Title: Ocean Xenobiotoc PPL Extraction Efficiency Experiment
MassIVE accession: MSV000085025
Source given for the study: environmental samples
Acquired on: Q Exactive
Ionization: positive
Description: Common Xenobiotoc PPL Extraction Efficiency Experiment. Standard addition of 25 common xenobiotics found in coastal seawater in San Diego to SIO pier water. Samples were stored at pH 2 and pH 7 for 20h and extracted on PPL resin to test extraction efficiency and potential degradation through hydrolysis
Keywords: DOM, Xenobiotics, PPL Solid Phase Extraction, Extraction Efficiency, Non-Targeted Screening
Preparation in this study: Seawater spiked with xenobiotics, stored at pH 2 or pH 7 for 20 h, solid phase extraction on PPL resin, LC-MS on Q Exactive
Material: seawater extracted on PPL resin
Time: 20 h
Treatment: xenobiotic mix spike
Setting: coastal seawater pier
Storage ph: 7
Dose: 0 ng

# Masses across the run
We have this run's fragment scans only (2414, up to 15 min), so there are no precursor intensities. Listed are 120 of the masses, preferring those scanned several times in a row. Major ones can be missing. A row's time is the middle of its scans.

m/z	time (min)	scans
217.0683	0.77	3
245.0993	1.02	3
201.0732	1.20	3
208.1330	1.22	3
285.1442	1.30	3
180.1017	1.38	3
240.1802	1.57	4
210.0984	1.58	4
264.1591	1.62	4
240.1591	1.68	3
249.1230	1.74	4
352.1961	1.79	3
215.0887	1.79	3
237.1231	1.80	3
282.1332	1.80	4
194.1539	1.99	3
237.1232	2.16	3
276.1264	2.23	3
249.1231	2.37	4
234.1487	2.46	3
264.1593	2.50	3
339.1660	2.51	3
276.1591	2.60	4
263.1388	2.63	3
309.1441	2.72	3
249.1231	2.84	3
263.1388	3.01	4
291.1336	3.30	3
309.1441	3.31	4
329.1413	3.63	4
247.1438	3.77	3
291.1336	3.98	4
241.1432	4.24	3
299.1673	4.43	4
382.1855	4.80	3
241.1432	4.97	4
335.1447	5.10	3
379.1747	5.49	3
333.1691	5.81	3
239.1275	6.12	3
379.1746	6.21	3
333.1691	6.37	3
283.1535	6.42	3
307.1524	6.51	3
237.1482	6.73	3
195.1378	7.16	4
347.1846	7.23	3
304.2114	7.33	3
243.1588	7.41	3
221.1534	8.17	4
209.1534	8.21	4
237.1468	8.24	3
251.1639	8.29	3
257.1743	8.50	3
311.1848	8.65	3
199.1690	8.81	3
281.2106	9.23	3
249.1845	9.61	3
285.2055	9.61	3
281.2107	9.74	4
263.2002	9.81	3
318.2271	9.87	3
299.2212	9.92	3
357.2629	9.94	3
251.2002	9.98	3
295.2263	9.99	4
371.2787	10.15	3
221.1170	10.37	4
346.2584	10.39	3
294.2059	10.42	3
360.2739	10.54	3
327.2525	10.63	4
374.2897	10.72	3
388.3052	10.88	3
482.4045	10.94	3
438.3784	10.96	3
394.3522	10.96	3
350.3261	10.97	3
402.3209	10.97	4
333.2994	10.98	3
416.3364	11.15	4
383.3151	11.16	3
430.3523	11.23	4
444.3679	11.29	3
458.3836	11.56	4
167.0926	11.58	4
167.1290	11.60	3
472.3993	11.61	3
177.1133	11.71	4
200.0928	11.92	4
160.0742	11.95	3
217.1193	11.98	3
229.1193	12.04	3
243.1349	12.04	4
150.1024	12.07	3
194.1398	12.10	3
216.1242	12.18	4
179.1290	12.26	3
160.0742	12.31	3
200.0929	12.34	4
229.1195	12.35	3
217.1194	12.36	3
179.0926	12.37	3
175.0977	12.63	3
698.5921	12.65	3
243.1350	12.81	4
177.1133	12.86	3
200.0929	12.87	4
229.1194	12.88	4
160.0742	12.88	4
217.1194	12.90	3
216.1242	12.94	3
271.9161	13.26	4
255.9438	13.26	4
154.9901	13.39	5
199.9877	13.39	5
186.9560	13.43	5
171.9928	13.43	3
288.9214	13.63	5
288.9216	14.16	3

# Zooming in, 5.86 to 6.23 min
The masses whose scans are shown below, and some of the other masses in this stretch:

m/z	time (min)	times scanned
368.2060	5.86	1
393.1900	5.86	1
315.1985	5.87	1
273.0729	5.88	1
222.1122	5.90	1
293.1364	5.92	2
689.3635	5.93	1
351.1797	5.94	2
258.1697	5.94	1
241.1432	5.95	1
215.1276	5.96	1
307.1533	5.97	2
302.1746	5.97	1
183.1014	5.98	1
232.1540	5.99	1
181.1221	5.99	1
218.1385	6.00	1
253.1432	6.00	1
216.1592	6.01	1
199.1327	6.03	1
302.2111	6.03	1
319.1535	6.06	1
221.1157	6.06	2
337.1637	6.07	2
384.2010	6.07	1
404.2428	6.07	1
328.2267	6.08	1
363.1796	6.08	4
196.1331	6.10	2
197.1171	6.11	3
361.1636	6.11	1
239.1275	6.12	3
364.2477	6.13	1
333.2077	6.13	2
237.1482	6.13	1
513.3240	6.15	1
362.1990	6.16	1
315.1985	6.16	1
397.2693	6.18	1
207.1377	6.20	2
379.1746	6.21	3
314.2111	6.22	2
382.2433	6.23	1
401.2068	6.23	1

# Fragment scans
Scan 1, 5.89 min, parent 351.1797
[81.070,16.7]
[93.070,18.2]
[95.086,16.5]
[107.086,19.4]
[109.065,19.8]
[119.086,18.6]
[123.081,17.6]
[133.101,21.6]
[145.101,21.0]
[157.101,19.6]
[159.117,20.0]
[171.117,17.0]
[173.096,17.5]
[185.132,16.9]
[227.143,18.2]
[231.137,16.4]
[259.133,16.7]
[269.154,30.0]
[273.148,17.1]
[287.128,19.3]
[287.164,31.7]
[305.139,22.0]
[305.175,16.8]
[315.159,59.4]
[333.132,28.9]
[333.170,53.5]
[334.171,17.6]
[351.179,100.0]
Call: The ion is C19H27O6+. (p = 1.00).
Fragment ions: 81.070 C6H9+; 93.070 C7H9+; 95.086 C7H11+; 107.086 C8H11+; 109.065 C7H9O+; 119.086 C9H11+; 145.101 C11H13+; 157.101 C12H13+; 159.117 C12H15+; 171.117 C13H15+; 173.096 C12H13O+; 185.132 C14H17+; 259.133 C16H19O3+ (loss of C3H8O3); 269.154 C18H21O2+; 273.148 C17H21O3+ (loss of C2H6O3); 287.128 C17H19O4+; 287.164 C18H23O3+ (loss of CH2O2 + H2O); 305.139 C17H21O5+ (loss of C2H6O); 305.175 C18H25O4+ (loss of CH2O2); 315.159 C19H23O4+ (loss of 2 H2O); 333.170 C19H25O5+ (loss of H2O); 351.179 C19H27O6+ (precursor)

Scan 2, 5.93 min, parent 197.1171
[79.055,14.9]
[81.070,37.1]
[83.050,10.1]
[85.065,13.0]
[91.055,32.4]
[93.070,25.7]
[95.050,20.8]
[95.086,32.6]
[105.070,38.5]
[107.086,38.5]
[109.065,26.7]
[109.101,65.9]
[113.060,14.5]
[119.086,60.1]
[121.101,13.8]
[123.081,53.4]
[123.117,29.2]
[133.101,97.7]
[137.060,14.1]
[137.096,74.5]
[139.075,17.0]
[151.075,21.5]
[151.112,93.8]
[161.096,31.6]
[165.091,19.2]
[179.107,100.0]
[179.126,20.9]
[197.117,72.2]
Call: The ion is C11H17O3+. (p = 1.00).
Fragment ions: 79.055 C6H7+; 81.070 C6H9+; 83.050 C5H7O+; 85.065 C5H9O+; 91.055 C7H7+; 93.070 C7H9+; 95.050 C6H7O+; 95.086 C7H11+; 105.070 C8H9+ (loss of C3H8O3); 107.086 C8H11+ (loss of C3H6O3); 109.065 C7H9O+ (loss of C4H8O2); 109.101 C8H13+ (loss of C3H4O3); 113.060 C6H9O2+ (loss of C5H8O); 119.086 C9H11+ (loss of C2H6O3); 123.117 C9H15+ (loss of C2H2O3); 137.060 C8H9O2+ (loss of C3H8O); 137.096 C9H13O+ (loss of C2H4O2); 139.075 C8H11O2+ (loss of C3H6O); 151.075 C9H11O2+ (loss of C2H6O); 151.112 C10H15O+ (loss of CH2O2); 161.096 C11H13O+ (loss of 2 H2O); 165.091 C10H13O2+ (loss of CH4O); 179.107 C11H15O2+ (loss of H2O); 197.117 C11H17O3+ (precursor)

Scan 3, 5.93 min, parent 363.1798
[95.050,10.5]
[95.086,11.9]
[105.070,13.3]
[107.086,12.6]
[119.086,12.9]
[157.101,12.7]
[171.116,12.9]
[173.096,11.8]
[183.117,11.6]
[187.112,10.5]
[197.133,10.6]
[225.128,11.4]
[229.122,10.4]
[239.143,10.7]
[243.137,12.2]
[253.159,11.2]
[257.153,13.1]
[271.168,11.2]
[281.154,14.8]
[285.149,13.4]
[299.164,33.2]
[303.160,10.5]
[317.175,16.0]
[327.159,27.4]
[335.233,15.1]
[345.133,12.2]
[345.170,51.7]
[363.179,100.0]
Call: Likely formula C20H26O6 ([M+H]+, ion C20H27O6+). (p = 0.92).
Fragment ions: 95.050 C6H7O+; 95.086 C7H11+; 105.070 C8H9+; 107.086 C8H11+; 119.086 C9H11+; 157.101 C12H13+; 171.116 C13H15+; 173.096 C12H13O+; 183.117 C14H15+; 187.112 C13H15O+; 197.133 C15H17+; 225.128 C16H17O+; 239.143 C17H19O+; 253.159 C18H21O+; 281.154 C19H21O2+; 285.149 C18H21O3+ (loss of C2H6O3); 299.164 C19H23O3+ (loss of CH2O2 + H2O); 303.160 C18H23O4+ (loss of C2H4O2); 317.175 C19H25O4+ (loss of CH2O2); 327.159 C20H23O4+ (loss of 2 H2O); 345.170 C20H25O5+ (loss of H2O); 363.179 C20H27O6+ (precursor)

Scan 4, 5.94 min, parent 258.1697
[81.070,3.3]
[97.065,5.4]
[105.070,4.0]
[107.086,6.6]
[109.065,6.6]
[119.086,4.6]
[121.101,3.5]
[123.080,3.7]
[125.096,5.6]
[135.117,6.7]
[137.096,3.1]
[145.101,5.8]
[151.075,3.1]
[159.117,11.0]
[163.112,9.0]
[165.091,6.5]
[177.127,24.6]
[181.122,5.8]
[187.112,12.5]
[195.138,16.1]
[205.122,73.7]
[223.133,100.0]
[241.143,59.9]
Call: Likely formula C13H20O4 ([M+NH4]+, ion C13H24NO4+). (p = 0.97).
Fragment ions: 97.065 C6H9O+; 105.070 C8H9+; 107.086 C8H11+; 109.065 C7H9O+; 119.086 C9H11+; 125.096 C8H13O+; 135.117 C10H15+; 145.101 C11H13+; 159.117 C12H15+; 163.112 C11H15O+; 165.091 C10H13O2+; 177.127 C12H17O+; 181.122 C11H17O2+ (loss of C2H7NO2); 187.112 C13H15O+; 195.138 C12H19O2+ (loss of CH5NO2); 205.122 C13H17O2+ (loss of 2 H2O + NH3); 223.133 C13H19O3+ (loss of H2O + NH3); 241.143 C13H21O4+ (loss of NH3)

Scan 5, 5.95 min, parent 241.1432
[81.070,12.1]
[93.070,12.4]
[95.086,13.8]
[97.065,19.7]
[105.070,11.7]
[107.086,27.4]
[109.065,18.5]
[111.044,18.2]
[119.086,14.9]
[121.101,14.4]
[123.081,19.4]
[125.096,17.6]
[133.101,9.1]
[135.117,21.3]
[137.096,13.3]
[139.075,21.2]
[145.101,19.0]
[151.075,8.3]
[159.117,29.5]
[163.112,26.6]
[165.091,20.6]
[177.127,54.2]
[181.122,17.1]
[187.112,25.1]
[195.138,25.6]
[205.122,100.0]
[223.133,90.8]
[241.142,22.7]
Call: Comes out with scan 4, and together they fit one molecule, C13H20O4, as [M+NH4]+ there and [M+H]+ here. So this ion is probably C13H21O4+.
Fragment ions: 81.070 C6H9+; 93.070 C7H9+; 95.086 C7H11+; 97.065 C6H9O+; 105.070 C8H9+; 107.086 C8H11+; 109.065 C7H9O+; 111.044 C6H7O2+; 119.086 C9H11+; 125.096 C8H13O+; 135.117 C10H15+; 137.096 C9H13O+; 139.075 C8H11O2+; 145.101 C11H13+; 151.075 C9H11O2+ (loss of C4H10O2); 159.117 C12H15+; 163.112 C11H15O+ (loss of C2H6O3); 165.091 C10H13O2+ (loss of C3H8O2); 177.127 C12H17O+ (loss of CH2O2 + H2O); 181.122 C11H17O2+ (loss of C2H4O2); 187.112 C13H15O+ (loss of 3 H2O); 195.138 C12H19O2+ (loss of CH2O2); 205.122 C13H17O2+ (loss of 2 H2O); 223.133 C13H19O3+ (loss of H2O); 241.142 C13H21O4+ (precursor)

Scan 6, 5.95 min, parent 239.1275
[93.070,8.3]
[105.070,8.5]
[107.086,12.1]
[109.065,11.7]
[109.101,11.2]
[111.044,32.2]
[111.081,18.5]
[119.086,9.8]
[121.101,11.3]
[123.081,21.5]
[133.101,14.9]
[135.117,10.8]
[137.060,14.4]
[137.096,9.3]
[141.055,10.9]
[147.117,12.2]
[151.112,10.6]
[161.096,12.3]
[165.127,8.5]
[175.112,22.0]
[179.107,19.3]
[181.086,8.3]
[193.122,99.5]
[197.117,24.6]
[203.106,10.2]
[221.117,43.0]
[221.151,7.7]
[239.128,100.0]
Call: Level 3: related to the [M+H]+ ion of Methyl jasmonate, CCC=CCC1C(=O)CCC1CC(=O)OC, with +O -H2 (+13.9793 Da). (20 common, 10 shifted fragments) Formula C13H18O4, [M+H]+. The scaffold is a hypothesis.
Fragment ions: 93.070 C7H9+; 105.070 C8H9+; 107.086 C8H11+; 109.065 C7H9O+; 109.101 C8H13+; 111.044 C6H7O2+; 111.081 C7H11O+; 119.086 C9H11+; 137.060 C8H9O2+; 137.096 C9H13O+; 147.117 C11H15+ (loss of C2H4O4); 151.112 C10H15O+ (loss of C3H4O3); 161.096 C11H13O+ (loss of C2H6O3); 165.127 C11H17O+ (loss of C2H2O3); 175.112 C12H15O+ (loss of CH2O2 + H2O); 179.107 C11H15O2+ (loss of C2H4O2); 193.122 C12H17O2+ (loss of CH2O2); 203.106 C13H15O2+ (loss of 2 H2O); 221.117 C13H17O3+ (loss of H2O); 239.128 C13H19O4+ (precursor)

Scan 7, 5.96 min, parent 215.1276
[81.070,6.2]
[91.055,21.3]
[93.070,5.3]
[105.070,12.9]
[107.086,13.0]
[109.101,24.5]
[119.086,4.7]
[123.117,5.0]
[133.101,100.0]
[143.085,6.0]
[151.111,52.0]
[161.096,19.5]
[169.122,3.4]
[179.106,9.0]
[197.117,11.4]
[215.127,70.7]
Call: A weak lead: FA 11:2;O2, C11H18O4, [M+H]+. (p = 0.61).
Fragment ions: 81.070 C6H9+; 91.055 C7H7+; 93.070 C7H9+; 105.070 C8H9+; 107.086 C8H11+; 109.101 C8H13+; 119.086 C9H11+; 123.117 C9H15+ (loss of C2H4O4); 143.085 C11H11+; 151.111 C10H15O+ (loss of CH2O2 + H2O); 161.096 C11H13O+ (loss of 3 H2O); 179.106 C11H15O2+ (loss of 2 H2O); 197.117 C11H17O3+ (loss of H2O); 215.127 C11H19O4+ (precursor)

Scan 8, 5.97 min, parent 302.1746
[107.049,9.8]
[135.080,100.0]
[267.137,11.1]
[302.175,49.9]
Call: The ion is C18H24NO3+. (p = 1.00).
Fragment ions: 107.049 C7H7O+; 135.080 C9H11O+; 302.175 C18H24NO3+ (precursor)

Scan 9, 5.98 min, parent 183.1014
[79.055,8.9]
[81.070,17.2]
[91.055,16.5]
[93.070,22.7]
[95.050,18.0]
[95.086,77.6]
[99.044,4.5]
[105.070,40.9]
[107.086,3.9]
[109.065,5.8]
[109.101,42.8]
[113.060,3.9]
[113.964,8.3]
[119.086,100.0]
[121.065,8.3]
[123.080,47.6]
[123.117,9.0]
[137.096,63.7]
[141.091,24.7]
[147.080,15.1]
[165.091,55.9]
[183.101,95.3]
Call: The ion is C10H15O3+. (p = 1.00).
Fragment ions: 79.055 C6H7+; 81.070 C6H9+; 91.055 C7H7+ (loss of C3H8O3); 93.070 C7H9+ (loss of C3H6O3); 95.050 C6H7O+ (loss of C4H8O2); 95.086 C7H11+ (loss of C3H4O3); 99.044 C5H7O2+ (loss of C5H8O); 105.070 C8H9+ (loss of C2H6O3); 109.065 C7H9O+ (loss of C3H6O2); 109.101 C8H13+ (loss of C2H2O3); 119.086 C9H11+ (loss of CH2O2 + H2O); 121.065 C8H9O+ (loss of C2H6O2); 137.096 C9H13O+ (loss of CH2O2); 141.091 C8H13O2+ (loss of C2H2O); 147.080 C10H11O+ (loss of 2 H2O); 165.091 C10H13O2+ (loss of H2O); 183.101 C10H15O3+ (precursor)

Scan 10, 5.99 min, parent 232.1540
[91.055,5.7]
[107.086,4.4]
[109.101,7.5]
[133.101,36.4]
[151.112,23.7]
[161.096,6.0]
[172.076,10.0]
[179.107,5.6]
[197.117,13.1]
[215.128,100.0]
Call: Appears at about the same time as scan 7, and the two masses fit one molecule, C11H18O4, as [M+H]+ there and [M+NH4]+ here. So this ion is probably C11H22NO4+.
Fragment ions: 91.055 C7H7+; 107.086 C8H11+; 109.101 C8H13+; 151.112 C10H15O+; 161.096 C11H13O+; 179.107 C11H15O2+ (loss of 2 H2O + NH3); 197.117 C11H17O3+ (loss of H2O + NH3); 215.128 C11H19O4+ (loss of NH3)

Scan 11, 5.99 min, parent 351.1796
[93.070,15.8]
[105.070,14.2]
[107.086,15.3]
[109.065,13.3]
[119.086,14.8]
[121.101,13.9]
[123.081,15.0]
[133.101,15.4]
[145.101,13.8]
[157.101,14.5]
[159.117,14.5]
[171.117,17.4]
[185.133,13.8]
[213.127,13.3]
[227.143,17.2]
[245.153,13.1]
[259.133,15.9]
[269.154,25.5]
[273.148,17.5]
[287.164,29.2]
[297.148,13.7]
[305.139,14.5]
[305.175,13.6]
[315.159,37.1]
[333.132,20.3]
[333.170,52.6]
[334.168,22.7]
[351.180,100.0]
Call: Likely formula C19H26O6 ([M+H]+, ion C19H27O6+). (p = 0.92).
Fragment ions: 93.070 C7H9+; 105.070 C8H9+; 107.086 C8H11+; 109.065 C7H9O+; 119.086 C9H11+; 145.101 C11H13+; 157.101 C12H13+; 159.117 C12H15+; 171.117 C13H15+; 185.133 C14H17+; 213.127 C15H17O+; 227.143 C16H19O+; 245.153 C16H21O2+; 259.133 C16H19O3+ (loss of C3H8O3); 269.154 C18H21O2+; 273.148 C17H21O3+ (loss of C2H6O3); 287.164 C18H23O3+ (loss of CH2O2 + H2O); 297.148 C19H21O3+ (loss of 3 H2O); 305.139 C17H21O5+ (loss of C2H6O); 305.175 C18H25O4+ (loss of CH2O2); 315.159 C19H23O4+ (loss of 2 H2O); 333.170 C19H25O5+ (loss of H2O); 351.180 C19H27O6+ (precursor)

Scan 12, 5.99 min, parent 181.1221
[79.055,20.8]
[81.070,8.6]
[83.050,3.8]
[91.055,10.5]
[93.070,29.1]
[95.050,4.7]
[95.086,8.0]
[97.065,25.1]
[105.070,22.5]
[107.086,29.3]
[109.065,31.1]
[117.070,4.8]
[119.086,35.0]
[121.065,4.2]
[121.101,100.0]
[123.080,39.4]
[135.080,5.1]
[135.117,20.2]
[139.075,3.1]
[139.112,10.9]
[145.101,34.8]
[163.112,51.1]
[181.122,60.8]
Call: The ion is C11H17O2+. Possibly formed in the source. (p = 1.00).
Fragment ions: 79.055 C6H7+; 81.070 C6H9+; 91.055 C7H7+ (loss of C4H10O2); 93.070 C7H9+ (loss of C4H8O2); 95.050 C6H7O+ (loss of C5H10O); 95.086 C7H11+ (loss of C4H6O2); 97.065 C6H9O+ (loss of C5H8O); 105.070 C8H9+ (loss of C3H8O2); 107.086 C8H11+ (loss of C3H6O2); 109.065 C7H9O+ (loss of C4H8O); 117.070 C9H9+; 119.086 C9H11+ (loss of C2H6O2); 121.065 C8H9O+ (loss of C3H8O); 135.080 C9H11O+ (loss of C2H6O); 135.117 C10H15+ (loss of CH2O2); 139.112 C9H15O+ (loss of C2H2O); 145.101 C11H13+ (loss of 2 H2O); 163.112 C11H15O+ (loss of H2O); 181.122 C11H17O2+ (precursor)

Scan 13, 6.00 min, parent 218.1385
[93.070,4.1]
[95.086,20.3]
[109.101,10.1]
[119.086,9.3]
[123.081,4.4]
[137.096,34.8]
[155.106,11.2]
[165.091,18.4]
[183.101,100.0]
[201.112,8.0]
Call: The ion is C10H20NO4+. (p = 1.00).
Fragment ions: 93.070 C7H9+; 95.086 C7H11+; 109.101 C8H13+; 119.086 C9H11+; 137.096 C9H13O+; 155.106 C9H15O2+ (loss of CH5NO2); 165.091 C10H13O2+ (loss of 2 H2O + NH3); 183.101 C10H15O3+ (loss of H2O + NH3); 201.112 C10H17O4+ (loss of NH3)

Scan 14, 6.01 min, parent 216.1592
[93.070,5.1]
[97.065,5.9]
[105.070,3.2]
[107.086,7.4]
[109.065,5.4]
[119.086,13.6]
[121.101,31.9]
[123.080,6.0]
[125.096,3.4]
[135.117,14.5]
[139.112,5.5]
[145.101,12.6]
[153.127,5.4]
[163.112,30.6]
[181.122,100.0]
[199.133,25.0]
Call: Likely formula C11H18O3 ([M+NH4]+, ion C11H22NO3+). (p = 0.99).
Fragment ions: 93.070 C7H9+; 97.065 C6H9O+; 107.086 C8H11+; 109.065 C7H9O+; 119.086 C9H11+; 135.117 C10H15+; 139.112 C9H15O+ (loss of C2H7NO2); 145.101 C11H13+; 153.127 C10H17O+ (loss of CH5NO2); 163.112 C11H15O+ (loss of 2 H2O + NH3); 181.122 C11H17O2+ (loss of H2O + NH3); 199.133 C11H19O3+ (loss of NH3)
Structure candidates for C11H18O3 [M+NH4]+, most likely first: 5-(6-oxoheptyl)oxolan-2-one, CC(=O)CCCCCC1CCC(=O)O1 0.30; undecane-2,5,10-trione, CC(=O)CCCCC(=O)CCC(C)=O 0.12; CC(=O)CCCCC1OC(=O)CC1C (in silico) 0.04; none of these 0.54

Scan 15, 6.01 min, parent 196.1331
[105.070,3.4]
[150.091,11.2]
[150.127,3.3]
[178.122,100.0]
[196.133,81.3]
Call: The ion is C11H18NO2+. (p = 1.00).
Fragment ions: 150.091 C9H12NO+ (loss of C2H6O); 178.122 C11H16NO+ (loss of H2O); 196.133 C11H18NO2+ (precursor)

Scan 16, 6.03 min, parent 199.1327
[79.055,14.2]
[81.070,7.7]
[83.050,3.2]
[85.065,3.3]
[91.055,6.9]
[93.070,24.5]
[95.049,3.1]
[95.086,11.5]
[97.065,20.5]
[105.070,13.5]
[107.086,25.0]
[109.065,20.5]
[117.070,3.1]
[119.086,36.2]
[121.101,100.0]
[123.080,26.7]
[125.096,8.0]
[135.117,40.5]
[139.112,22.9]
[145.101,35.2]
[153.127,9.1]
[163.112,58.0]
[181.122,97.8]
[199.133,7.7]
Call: Elutes with scan 14, and the two masses fit one molecule, C11H18O3, as [M+NH4]+ there and [M+H]+ here. The ion is then C11H19O3+.
Fragment ions: 79.055 C6H7+; 81.070 C6H9+; 83.050 C5H7O+; 85.065 C5H9O+; 91.055 C7H7+; 93.070 C7H9+; 95.049 C6H7O+; 95.086 C7H11+; 97.065 C6H9O+; 105.070 C8H9+; 107.086 C8H11+ (loss of C3H8O3); 109.065 C7H9O+ (loss of C4H10O2); 119.086 C9H11+; 125.096 C8H13O+ (loss of C3H6O2); 135.117 C10H15+ (loss of CH2O2 + H2O); 139.112 C9H15O+ (loss of C2H4O2); 145.101 C11H13+ (loss of 3 H2O); 153.127 C10H17O+ (loss of CH2O2); 163.112 C11H15O+ (loss of 2 H2O); 181.122 C11H17O2+ (loss of H2O); 199.133 C11H19O3+ (precursor)

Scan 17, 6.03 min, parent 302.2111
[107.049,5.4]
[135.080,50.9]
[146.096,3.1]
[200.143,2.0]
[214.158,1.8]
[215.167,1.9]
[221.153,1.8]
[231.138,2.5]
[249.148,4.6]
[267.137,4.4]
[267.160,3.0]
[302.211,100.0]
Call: The ion is C19H28NO2+. (p = 0.94).
Fragment ions: 107.049 C7H7O+; 135.080 C9H11O+; 146.096 C10H12N+; 231.138 C15H19O2+ (loss of C4H9N); 302.211 C19H28NO2+ (precursor)

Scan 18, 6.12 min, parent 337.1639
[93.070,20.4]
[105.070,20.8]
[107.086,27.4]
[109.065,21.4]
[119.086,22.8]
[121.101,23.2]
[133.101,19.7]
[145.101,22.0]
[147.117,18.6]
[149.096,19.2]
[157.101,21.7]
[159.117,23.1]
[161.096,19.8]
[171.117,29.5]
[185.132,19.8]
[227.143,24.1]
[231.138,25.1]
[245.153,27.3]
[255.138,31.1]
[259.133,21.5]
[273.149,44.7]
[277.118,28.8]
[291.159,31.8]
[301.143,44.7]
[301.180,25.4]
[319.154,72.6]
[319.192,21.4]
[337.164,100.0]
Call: The ion is C18H25O6+. (p = 1.00).
Fragment ions: 93.070 C7H9+; 105.070 C8H9+; 107.086 C8H11+; 109.065 C7H9O+; 119.086 C9H11+; 145.101 C11H13+; 147.117 C11H15+; 149.096 C10H13O+; 157.101 C12H13+; 159.117 C12H15+; 161.096 C11H13O+; 171.117 C13H15+; 185.132 C14H17+; 227.143 C16H19O+; 231.138 C15H19O2+; 255.138 C17H19O2+; 259.133 C16H19O3+ (loss of C2H6O3); 273.149 C17H21O3+ (loss of CH2O2 + H2O); 291.159 C17H23O4+ (loss of CH2O2); 301.143 C18H21O4+ (loss of 2 H2O); 319.154 C18H23O5+ (loss of H2O); 337.164 C18H25O6+ (precursor)

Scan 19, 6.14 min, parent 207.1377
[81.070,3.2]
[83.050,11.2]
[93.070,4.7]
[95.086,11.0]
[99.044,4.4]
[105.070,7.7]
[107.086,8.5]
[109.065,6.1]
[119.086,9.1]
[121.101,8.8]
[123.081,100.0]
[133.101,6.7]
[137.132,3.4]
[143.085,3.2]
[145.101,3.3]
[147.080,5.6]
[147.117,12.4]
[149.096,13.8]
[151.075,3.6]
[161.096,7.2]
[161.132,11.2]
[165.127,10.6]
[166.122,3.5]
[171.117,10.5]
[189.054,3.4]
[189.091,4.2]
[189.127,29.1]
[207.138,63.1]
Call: The ion is C13H19O2+. (p = 1.00).
Fragment ions: 83.050 C5H7O+; 93.070 C7H9+; 95.086 C7H11+; 99.044 C5H7O2+; 105.070 C8H9+; 107.086 C8H11+; 109.065 C7H9O+ (loss of C6H10O); 119.086 C9H11+ (loss of C4H8O2); 147.080 C10H11O+ (loss of C3H8O); 147.117 C11H15+ (loss of C2H4O2); 149.096 C10H13O+ (loss of C3H6O); 161.096 C11H13O+ (loss of C2H6O); 161.132 C12H17+ (loss of CH2O2); 165.127 C11H17O+ (loss of C2H2O); 171.117 C13H15+ (loss of 2 H2O); 189.127 C13H17O+ (loss of H2O); 207.138 C13H19O2+ (precursor)
Structure candidates for C13H18O2 [M+H]+, most likely first: 4-Oxo-b-ionone, CC(=O)C=CC1=C(C)C(=O)CCC1(C)C 0.08; 3,5,5-trimethyl-4-[(E)-3-oxobut-1-enyl]cyclohex-2-en-1-one, CC(=O)C=CC1C(C)=CC(=O)CC1(C)C 0.05; CC1=CCC2(O1)C(C)=CC(=O)CC2(C)C 0.05; none of these 0.82

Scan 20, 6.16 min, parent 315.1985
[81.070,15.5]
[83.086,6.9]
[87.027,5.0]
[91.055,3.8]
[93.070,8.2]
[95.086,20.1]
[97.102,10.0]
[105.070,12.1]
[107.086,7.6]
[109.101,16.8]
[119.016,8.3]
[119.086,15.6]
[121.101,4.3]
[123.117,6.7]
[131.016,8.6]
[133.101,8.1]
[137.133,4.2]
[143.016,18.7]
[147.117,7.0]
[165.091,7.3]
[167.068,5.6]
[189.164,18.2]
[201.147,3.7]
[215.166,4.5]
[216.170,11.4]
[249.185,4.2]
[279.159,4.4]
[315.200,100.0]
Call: The ion is best explained as C17H31O3S+.
Fragment ions: 81.070 C6H9+; 83.086 C6H11+; 87.027 C4H7S+; 91.055 C7H7+; 93.070 C7H9+; 95.086 C7H11+; 97.102 C7H13+; 105.070 C8H9+; 107.086 C8H11+; 109.101 C8H13+; 119.016 C4H7O2S+; 119.086 C9H11+; 123.117 C9H15+; 131.016 C5H7O2S+; 137.133 C10H17+; 143.016 C6H7O2S+; 147.117 C11H15+; 165.091 C10H13O2+; 189.164 C14H21+; 215.166 C12H23O3+; 249.185 C16H25O2+; 315.200 C17H31O3S+ (precursor)

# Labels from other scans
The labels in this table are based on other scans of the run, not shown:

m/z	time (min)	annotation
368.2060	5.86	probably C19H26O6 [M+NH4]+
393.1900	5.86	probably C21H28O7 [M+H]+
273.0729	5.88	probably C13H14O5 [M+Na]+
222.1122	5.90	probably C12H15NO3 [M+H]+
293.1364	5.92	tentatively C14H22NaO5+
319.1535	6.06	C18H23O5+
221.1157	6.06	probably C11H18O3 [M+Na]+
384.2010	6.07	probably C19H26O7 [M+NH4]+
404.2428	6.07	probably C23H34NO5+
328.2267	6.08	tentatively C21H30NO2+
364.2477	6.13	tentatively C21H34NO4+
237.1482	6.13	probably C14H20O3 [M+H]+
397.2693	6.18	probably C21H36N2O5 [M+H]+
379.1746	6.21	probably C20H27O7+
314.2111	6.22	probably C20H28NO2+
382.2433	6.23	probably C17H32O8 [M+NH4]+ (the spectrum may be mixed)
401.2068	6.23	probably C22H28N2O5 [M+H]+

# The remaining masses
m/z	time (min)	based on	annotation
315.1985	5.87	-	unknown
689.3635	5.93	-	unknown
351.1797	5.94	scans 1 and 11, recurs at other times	probably C19H26O6 [M+H]+ (perhaps background, or a peak's tail)
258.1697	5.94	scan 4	probably C13H20O4 [M+NH4]+
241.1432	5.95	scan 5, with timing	probably [M+H]+ of the molecule that gives 258.1697 (C13H20O4)
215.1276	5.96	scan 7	tentatively FA 11:2;O2, C11H18O4 [M+H]+
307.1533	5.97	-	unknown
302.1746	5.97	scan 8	C18H24NO3+
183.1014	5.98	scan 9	C10H15O3+
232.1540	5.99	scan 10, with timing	probably [M+NH4]+ of the molecule that gives 215.1276 (tentatively FA 11:2;O2)
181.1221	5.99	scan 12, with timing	probably [M+H-H2O]+ of the molecule that gives 216.1592 (C11H18O3)
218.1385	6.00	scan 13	C10H20NO4+
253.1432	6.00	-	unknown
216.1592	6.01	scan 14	probably C11H18O3 [M+NH4]+
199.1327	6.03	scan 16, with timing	probably [M+H]+ of the molecule that gives 216.1592 (C11H18O3)
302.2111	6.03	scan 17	C19H28NO2+
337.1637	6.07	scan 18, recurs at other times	C18H25O6+ (perhaps background, or a peak's tail)
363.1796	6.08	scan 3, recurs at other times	probably C20H26O6 [M+H]+ (perhaps background, or a peak's tail)
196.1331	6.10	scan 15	C11H18NO2+
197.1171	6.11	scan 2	C11H17O3+
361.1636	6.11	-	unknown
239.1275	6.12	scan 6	probably C13H18O4 [M+H]+
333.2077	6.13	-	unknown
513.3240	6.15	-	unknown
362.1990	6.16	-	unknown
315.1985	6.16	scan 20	C17H31O3S+
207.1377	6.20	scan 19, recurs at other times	C13H19O2+ (perhaps background, or a peak's tail)

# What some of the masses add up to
- At 5.94 min, 2 masses probably come from one molecule, C13H20O4: 258.1697 [M+NH4]+ and 241.1432 [M+H]+.
- At 5.96 min, 2 masses probably come from one molecule, tentatively FA 11:2;O2 (C11H18O4): 215.1276 [M+H]+ and 232.1540 [M+NH4]+.
- At 6.01 min, 3 masses probably come from one molecule, C11H18O3: 216.1592 [M+NH4]+, 199.1327 [M+H]+ and 181.1221 [M+H-H2O]+.